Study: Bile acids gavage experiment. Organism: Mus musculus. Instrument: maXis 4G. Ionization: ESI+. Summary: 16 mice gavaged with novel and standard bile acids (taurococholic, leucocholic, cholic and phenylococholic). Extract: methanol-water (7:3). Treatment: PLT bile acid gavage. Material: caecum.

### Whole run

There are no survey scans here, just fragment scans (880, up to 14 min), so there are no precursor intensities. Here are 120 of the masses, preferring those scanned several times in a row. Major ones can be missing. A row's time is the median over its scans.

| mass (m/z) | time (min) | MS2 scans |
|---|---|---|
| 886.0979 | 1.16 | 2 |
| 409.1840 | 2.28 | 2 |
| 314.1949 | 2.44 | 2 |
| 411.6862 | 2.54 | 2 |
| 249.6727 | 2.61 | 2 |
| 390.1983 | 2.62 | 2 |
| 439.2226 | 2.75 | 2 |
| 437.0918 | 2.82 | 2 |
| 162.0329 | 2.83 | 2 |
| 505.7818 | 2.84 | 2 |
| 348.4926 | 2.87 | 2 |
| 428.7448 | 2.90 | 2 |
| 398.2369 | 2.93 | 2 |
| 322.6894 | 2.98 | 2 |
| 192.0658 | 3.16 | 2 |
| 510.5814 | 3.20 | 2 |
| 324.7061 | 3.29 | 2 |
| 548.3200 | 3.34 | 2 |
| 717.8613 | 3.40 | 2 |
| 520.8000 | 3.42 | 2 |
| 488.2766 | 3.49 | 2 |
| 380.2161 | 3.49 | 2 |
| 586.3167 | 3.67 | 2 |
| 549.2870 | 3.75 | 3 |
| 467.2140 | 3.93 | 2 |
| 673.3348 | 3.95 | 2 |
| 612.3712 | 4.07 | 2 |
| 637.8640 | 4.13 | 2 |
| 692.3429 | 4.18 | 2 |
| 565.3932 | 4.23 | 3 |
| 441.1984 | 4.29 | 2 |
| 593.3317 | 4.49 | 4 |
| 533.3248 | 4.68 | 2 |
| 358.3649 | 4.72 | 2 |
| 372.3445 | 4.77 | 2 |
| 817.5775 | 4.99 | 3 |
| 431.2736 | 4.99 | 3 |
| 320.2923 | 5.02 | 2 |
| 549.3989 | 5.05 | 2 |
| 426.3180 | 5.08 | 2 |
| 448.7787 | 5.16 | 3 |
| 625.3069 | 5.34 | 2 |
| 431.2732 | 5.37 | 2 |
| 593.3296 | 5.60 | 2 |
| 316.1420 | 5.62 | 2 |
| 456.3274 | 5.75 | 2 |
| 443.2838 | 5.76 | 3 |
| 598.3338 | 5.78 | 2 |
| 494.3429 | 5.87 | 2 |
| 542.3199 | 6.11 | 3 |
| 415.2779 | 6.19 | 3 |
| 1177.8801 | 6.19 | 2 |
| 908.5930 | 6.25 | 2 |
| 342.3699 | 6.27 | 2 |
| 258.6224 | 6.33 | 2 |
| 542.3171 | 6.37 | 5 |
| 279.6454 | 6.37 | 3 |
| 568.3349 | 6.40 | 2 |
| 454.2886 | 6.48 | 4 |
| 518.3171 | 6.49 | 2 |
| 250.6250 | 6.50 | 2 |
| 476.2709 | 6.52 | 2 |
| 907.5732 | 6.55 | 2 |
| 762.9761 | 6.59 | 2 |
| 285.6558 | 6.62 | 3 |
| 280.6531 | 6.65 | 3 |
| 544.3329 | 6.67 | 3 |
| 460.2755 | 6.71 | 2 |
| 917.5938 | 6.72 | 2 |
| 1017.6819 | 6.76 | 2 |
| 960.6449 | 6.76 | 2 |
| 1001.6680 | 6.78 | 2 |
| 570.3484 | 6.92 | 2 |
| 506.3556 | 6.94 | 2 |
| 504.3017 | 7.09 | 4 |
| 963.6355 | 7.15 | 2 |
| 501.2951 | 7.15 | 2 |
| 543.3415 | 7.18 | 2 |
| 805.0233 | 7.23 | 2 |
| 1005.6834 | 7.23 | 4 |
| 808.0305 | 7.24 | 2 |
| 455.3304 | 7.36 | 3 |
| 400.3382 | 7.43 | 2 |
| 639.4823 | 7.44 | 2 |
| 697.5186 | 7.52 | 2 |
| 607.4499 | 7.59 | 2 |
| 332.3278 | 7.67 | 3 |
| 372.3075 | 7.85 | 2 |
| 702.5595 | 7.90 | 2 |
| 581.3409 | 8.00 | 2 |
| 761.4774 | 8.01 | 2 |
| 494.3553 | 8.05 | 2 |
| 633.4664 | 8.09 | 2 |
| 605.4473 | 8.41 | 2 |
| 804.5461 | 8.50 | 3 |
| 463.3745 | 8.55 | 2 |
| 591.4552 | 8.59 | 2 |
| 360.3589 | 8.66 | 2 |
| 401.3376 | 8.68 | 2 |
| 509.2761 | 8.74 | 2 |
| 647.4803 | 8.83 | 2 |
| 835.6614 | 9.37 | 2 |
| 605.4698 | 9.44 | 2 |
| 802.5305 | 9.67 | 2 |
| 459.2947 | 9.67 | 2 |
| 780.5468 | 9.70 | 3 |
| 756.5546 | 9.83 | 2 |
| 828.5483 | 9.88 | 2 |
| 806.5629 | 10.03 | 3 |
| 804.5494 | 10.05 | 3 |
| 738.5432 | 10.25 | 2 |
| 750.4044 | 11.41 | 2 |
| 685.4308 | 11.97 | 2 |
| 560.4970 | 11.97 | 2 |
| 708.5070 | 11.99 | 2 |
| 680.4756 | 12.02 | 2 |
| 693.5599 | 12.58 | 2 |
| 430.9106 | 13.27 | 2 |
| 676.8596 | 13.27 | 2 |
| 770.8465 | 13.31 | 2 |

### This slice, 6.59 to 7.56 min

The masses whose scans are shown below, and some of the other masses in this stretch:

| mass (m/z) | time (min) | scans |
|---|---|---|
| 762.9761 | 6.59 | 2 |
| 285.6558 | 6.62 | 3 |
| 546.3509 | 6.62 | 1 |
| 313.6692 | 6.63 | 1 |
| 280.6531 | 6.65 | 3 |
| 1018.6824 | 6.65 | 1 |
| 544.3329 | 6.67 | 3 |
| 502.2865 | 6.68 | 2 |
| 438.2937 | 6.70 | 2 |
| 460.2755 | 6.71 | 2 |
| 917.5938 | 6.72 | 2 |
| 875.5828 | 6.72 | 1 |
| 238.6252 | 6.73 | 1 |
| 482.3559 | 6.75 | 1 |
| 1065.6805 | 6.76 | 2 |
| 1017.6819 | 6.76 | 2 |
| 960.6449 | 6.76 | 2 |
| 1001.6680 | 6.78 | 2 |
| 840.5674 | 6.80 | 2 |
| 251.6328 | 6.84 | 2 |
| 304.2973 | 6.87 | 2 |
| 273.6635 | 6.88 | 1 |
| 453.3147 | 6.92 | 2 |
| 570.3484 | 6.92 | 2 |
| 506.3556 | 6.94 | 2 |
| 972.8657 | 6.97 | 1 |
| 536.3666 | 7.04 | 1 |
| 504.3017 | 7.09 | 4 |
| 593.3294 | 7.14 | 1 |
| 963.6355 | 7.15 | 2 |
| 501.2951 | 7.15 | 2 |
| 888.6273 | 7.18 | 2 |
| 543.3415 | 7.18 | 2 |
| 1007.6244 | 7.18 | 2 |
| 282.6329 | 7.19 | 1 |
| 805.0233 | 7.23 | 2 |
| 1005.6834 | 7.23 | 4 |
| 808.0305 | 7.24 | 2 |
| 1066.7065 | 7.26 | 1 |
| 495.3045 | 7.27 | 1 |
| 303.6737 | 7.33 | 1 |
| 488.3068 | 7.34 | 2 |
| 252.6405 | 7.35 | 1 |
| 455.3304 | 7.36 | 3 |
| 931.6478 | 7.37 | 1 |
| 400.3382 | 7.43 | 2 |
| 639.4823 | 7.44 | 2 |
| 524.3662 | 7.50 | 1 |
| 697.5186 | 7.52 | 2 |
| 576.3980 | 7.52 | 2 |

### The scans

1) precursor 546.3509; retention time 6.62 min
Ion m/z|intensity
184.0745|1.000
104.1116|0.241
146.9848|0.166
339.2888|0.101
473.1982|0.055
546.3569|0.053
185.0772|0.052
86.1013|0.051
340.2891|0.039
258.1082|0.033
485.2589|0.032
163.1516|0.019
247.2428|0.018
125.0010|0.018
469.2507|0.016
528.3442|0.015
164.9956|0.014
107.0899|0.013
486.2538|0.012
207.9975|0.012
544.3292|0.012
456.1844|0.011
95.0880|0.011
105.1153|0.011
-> Ranked ion formulas (unconfirmed): C26H54NNaO7P+, score 0.18.

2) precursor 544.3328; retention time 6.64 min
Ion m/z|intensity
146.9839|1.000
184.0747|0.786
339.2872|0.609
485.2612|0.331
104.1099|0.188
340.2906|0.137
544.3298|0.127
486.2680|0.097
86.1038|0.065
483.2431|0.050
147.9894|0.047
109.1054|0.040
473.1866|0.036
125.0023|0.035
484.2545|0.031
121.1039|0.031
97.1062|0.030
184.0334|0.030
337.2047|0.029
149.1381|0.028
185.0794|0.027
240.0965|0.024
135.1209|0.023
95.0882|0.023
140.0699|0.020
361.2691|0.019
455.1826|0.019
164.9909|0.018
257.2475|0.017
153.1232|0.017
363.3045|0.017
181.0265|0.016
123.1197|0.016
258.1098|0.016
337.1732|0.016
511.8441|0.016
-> Ion C26H52NNaO7P+, likely [M+Na]+ of C26H52NO7P; structure open. Class: Glycerophospholipids.
Assigned peaks:
m/z 339.2872 C19H40NaO3+
m/z 146.9839 C4H4O4P+

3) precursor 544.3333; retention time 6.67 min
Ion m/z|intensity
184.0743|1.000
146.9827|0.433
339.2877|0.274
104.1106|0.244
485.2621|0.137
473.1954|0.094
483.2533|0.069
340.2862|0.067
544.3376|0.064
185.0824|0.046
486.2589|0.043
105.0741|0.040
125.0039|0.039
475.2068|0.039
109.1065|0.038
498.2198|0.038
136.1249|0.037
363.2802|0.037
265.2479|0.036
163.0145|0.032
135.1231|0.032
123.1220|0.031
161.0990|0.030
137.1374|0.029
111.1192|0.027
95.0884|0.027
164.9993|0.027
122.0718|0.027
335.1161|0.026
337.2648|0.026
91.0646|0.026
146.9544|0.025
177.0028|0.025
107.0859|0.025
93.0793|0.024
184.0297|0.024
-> Composition C26H52NNaO7P+; not identified further.
Assigned peaks:
m/z 544.3376 precursor
m/z 486.2589 C22H42NNaO7P+
m/z 340.2862 C20H38NO3+
m/z 339.2877 C19H40NaO3+
m/z 146.9827 C2H5NaO4P+

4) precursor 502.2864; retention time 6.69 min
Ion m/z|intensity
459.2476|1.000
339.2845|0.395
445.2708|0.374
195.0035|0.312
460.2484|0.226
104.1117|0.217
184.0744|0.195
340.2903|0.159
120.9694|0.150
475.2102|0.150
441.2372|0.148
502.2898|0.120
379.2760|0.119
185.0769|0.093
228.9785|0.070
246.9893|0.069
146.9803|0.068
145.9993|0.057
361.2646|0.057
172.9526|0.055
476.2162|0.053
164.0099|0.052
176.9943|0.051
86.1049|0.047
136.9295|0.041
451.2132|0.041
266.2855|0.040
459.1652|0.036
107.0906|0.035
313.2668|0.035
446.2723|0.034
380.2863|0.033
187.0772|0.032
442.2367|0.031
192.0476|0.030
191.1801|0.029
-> Composition C23H46NNaO7P+; not identified further. Class: Glycerophospholipids.
Assigned peaks:
m/z 502.2898 precursor
m/z 459.2476 C21H41NaO7P+
m/z 441.2372 C21H39NaO6P+
m/z 195.0035 C3H9NaO6P+
m/z 120.9694 C2H2O4P+

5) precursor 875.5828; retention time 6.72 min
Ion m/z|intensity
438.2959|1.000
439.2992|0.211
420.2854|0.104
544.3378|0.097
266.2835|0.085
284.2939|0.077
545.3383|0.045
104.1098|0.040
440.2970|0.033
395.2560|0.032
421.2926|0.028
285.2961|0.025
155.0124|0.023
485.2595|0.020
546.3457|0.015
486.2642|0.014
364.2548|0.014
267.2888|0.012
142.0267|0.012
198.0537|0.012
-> Ion formula probably C42H89N2O12P2+. This ion alone may not settle the call.

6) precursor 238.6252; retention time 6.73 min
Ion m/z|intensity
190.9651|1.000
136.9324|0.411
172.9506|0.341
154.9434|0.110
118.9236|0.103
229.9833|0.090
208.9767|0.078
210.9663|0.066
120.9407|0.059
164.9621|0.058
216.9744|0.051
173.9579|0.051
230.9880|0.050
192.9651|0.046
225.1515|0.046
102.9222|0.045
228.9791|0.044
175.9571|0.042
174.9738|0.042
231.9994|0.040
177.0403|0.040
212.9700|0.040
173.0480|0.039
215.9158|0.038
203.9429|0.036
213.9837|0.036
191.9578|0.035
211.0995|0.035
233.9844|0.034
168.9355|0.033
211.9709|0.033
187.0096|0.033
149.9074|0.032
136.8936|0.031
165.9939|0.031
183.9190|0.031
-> Likely inorganic or metal-containing ion.

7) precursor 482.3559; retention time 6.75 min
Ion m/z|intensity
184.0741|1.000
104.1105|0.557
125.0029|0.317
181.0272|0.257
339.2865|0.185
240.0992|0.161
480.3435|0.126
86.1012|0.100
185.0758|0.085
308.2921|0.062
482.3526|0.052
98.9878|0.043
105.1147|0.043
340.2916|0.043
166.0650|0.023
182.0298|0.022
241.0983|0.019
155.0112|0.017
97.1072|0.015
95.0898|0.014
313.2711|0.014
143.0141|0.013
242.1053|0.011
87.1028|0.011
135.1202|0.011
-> Probably LPC O-16:0, C24H52NO6P, as [M+H]+.
Assigned peaks:
m/z 240.0992 C8H19NO5P+
m/z 184.0741 C5H15NO4P+
m/z 181.0272 C5H10O5P+

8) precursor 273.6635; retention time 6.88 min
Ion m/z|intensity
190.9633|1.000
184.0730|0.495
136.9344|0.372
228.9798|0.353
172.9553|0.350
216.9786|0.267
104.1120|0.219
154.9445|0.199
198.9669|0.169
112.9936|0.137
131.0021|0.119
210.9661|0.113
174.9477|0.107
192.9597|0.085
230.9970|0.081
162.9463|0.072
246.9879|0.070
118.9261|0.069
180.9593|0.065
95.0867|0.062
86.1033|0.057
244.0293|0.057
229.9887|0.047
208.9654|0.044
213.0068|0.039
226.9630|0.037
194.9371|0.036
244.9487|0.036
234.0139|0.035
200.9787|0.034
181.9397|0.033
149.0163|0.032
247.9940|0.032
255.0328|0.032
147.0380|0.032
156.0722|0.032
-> Likely inorganic or metal-containing ion.

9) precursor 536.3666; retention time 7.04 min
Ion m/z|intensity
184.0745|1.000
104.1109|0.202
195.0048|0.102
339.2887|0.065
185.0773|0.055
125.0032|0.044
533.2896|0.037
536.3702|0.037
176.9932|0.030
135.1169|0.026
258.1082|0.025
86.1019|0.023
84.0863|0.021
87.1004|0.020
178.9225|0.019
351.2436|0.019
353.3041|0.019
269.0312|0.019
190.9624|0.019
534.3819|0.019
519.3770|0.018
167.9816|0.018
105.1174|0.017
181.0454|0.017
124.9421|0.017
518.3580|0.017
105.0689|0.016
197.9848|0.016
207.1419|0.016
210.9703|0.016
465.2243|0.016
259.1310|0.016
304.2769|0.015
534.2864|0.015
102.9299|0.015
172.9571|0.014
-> A weak lead: LPC 19:1, C27H54NO7P, [M+H]+. A better scan would help confirm this.
Assigned peaks:
m/z 536.3702 precursor
m/z 339.2887 C21H39O3+
m/z 184.0745 C5H15NO4P+

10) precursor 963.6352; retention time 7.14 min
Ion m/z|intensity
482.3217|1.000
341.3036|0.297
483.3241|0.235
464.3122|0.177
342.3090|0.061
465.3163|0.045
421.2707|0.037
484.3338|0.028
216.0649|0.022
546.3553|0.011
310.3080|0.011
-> Composition C46H97N2O14P2+; not identified further. Class: Glycerophospholipids.

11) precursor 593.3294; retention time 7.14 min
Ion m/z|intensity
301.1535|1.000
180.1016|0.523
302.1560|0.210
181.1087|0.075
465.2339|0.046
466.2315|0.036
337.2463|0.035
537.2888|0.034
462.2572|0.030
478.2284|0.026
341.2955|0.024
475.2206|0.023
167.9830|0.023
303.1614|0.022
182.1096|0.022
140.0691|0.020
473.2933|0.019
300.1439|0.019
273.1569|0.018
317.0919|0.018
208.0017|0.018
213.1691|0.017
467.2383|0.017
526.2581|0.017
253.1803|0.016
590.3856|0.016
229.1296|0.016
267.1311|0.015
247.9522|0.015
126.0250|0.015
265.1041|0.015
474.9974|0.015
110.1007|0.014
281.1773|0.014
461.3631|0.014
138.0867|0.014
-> Ion C33H45N4O6+, likely [M+H]+ of C33H44N4O6; structure open. Class: Tetrapyrroles and derivatives.
Assigned peaks:
m/z 301.1535 C14H23NO6+•
m/z 181.1087 C8H13N4O+
m/z 180.1016 C10H14NO2+
Possible structures for C33H44N4O6 [M+H]+ (probability):
Urobilinogen, CCC1=C(C)C(Cc2[nH]c(Cc3[nH]c(CC4NC(=O)C(C)=C4CC)c(C)c3CCC(=O)O)c(CCC(=O)O)c2C)NC1=O, p=0.45
none of these, p=0.55

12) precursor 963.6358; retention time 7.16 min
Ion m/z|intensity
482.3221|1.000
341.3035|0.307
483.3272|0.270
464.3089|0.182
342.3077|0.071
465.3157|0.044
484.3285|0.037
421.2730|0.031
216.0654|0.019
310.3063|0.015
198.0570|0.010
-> Composition C46H97N2O14P2+; not identified further. Class: Glycerophospholipids.

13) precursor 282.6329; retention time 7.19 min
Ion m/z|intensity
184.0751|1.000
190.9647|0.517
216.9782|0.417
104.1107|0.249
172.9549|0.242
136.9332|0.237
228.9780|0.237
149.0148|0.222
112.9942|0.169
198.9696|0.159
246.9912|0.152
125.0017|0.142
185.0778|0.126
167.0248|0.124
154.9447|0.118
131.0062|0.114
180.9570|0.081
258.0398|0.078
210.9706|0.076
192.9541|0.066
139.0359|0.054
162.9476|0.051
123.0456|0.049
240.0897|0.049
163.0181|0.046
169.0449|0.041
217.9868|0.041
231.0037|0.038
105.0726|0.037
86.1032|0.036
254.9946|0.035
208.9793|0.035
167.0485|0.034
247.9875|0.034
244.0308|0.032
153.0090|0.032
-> Likely inorganic or metal-containing ion. A better scan would help confirm this.

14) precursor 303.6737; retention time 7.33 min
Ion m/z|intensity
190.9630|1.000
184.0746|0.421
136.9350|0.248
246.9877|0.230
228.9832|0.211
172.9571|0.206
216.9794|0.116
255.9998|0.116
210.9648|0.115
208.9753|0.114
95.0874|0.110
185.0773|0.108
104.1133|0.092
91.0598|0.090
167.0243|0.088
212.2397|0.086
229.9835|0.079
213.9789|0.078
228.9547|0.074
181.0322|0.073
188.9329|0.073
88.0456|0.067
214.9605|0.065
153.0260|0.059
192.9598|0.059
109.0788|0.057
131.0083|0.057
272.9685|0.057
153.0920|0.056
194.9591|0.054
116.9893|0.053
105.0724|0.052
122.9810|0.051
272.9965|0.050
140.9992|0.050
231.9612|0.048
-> Likely inorganic or metal-containing ion. A better scan would help confirm this.

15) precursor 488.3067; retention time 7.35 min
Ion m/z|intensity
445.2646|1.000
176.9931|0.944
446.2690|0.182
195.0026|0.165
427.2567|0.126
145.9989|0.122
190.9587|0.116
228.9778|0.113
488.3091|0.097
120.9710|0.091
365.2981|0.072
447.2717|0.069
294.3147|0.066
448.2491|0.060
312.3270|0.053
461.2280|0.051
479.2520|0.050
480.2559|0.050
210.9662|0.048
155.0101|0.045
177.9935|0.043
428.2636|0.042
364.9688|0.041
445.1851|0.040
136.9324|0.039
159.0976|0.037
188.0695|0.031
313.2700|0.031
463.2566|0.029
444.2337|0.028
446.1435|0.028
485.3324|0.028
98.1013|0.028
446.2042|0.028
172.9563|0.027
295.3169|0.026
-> Composition C23H48NNaO6P+; not identified further.

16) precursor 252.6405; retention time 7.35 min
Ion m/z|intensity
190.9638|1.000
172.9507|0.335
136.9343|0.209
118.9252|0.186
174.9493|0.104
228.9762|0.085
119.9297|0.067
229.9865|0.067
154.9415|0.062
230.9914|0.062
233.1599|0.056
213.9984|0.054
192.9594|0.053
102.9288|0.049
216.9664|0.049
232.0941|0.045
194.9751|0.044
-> Likely inorganic or metal-containing ion.

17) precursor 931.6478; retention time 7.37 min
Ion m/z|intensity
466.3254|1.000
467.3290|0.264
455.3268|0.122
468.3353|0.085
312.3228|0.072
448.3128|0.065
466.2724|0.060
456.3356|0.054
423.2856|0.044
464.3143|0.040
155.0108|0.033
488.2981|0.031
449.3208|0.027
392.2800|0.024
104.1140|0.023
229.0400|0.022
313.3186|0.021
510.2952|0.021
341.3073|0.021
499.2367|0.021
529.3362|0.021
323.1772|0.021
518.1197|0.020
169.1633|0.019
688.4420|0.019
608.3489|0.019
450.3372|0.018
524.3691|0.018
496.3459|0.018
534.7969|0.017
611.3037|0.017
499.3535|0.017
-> Ion formula probably C46H97N2O12P2+. A better scan would help confirm this.
Assigned peaks:
m/z 423.2856 C23H39N2O5+

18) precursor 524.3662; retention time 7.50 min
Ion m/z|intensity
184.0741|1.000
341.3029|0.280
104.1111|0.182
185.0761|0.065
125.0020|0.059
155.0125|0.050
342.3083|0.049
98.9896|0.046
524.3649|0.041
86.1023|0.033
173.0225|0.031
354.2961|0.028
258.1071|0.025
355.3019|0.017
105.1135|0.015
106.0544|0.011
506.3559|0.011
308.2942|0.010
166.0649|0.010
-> Composition C26H55NO7P+; not identified further. Class: Glycerophospholipids. A better scan would help confirm this.
Assigned peaks:
m/z 184.0741 C5H15NO4P+

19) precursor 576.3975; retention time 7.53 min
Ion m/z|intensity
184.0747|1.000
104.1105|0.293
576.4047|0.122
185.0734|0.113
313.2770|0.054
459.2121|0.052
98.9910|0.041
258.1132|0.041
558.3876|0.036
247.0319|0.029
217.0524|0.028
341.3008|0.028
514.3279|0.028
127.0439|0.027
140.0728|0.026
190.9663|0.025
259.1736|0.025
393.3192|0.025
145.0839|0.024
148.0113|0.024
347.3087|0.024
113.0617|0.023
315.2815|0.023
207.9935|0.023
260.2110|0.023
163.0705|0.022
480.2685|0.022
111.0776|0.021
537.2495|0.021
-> Probably LPC 22:2, C30H58NO7P, as [M+H]+. A better scan would help confirm this.
Assigned peaks:
m/z 576.4047 precursor
m/z 258.1132 C15H16NO3+
m/z 184.0747 C5H15NO4P+

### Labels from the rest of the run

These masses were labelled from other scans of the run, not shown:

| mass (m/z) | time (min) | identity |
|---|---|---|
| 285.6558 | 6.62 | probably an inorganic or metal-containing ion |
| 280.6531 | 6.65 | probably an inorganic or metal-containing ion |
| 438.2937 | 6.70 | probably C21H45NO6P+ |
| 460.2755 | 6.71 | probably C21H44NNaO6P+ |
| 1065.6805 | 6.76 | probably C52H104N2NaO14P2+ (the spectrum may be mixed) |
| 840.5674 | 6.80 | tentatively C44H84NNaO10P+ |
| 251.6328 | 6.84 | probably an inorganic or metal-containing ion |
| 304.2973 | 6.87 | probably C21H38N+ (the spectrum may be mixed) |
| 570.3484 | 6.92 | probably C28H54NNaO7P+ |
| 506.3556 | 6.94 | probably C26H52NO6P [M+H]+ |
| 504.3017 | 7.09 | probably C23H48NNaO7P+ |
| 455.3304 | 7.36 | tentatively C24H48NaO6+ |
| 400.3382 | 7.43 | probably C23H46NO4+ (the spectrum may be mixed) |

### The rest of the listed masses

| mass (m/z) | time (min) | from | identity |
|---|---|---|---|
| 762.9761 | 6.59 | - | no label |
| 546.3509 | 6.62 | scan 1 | no label |
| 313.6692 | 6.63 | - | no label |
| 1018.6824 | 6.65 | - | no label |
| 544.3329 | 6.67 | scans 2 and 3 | probably C26H52NO7P [M+Na]+ |
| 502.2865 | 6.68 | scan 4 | C23H46NNaO7P+ |
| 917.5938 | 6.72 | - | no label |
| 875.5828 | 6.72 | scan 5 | tentatively C42H89N2O12P2+ |
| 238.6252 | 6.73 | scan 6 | probably an inorganic or metal-containing ion |
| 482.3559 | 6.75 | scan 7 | likely LPC O-16:0, C24H52NO6P [M+H]+ |
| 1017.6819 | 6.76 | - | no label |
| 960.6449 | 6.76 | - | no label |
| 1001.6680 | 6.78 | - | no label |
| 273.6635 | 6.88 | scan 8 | probably an inorganic or metal-containing ion |
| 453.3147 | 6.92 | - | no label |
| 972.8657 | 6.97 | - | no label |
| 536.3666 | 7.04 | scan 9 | tentatively LPC 19:1, C27H54NO7P [M+H]+ |
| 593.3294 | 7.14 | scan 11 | probably C33H44N4O6 [M+H]+ |
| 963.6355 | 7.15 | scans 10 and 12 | C46H97N2O14P2+ |
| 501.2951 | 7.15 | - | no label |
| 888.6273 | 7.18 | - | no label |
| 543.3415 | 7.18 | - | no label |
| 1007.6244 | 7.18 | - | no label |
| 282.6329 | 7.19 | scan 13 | probably an inorganic or metal-containing ion |
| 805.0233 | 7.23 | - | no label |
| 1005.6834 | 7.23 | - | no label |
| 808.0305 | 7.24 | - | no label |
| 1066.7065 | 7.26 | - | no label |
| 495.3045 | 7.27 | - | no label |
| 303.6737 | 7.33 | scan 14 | probably an inorganic or metal-containing ion |
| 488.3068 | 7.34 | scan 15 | probably C23H48NNaO6P+ |
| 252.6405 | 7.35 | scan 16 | probably an inorganic or metal-containing ion |
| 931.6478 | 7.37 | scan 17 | tentatively C46H97N2O12P2+ |
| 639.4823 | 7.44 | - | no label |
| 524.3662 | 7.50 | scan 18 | probably C26H55NO7P+ |
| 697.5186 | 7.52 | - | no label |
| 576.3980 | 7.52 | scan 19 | likely LPC 22:2, C30H58NO7P [M+H]+ |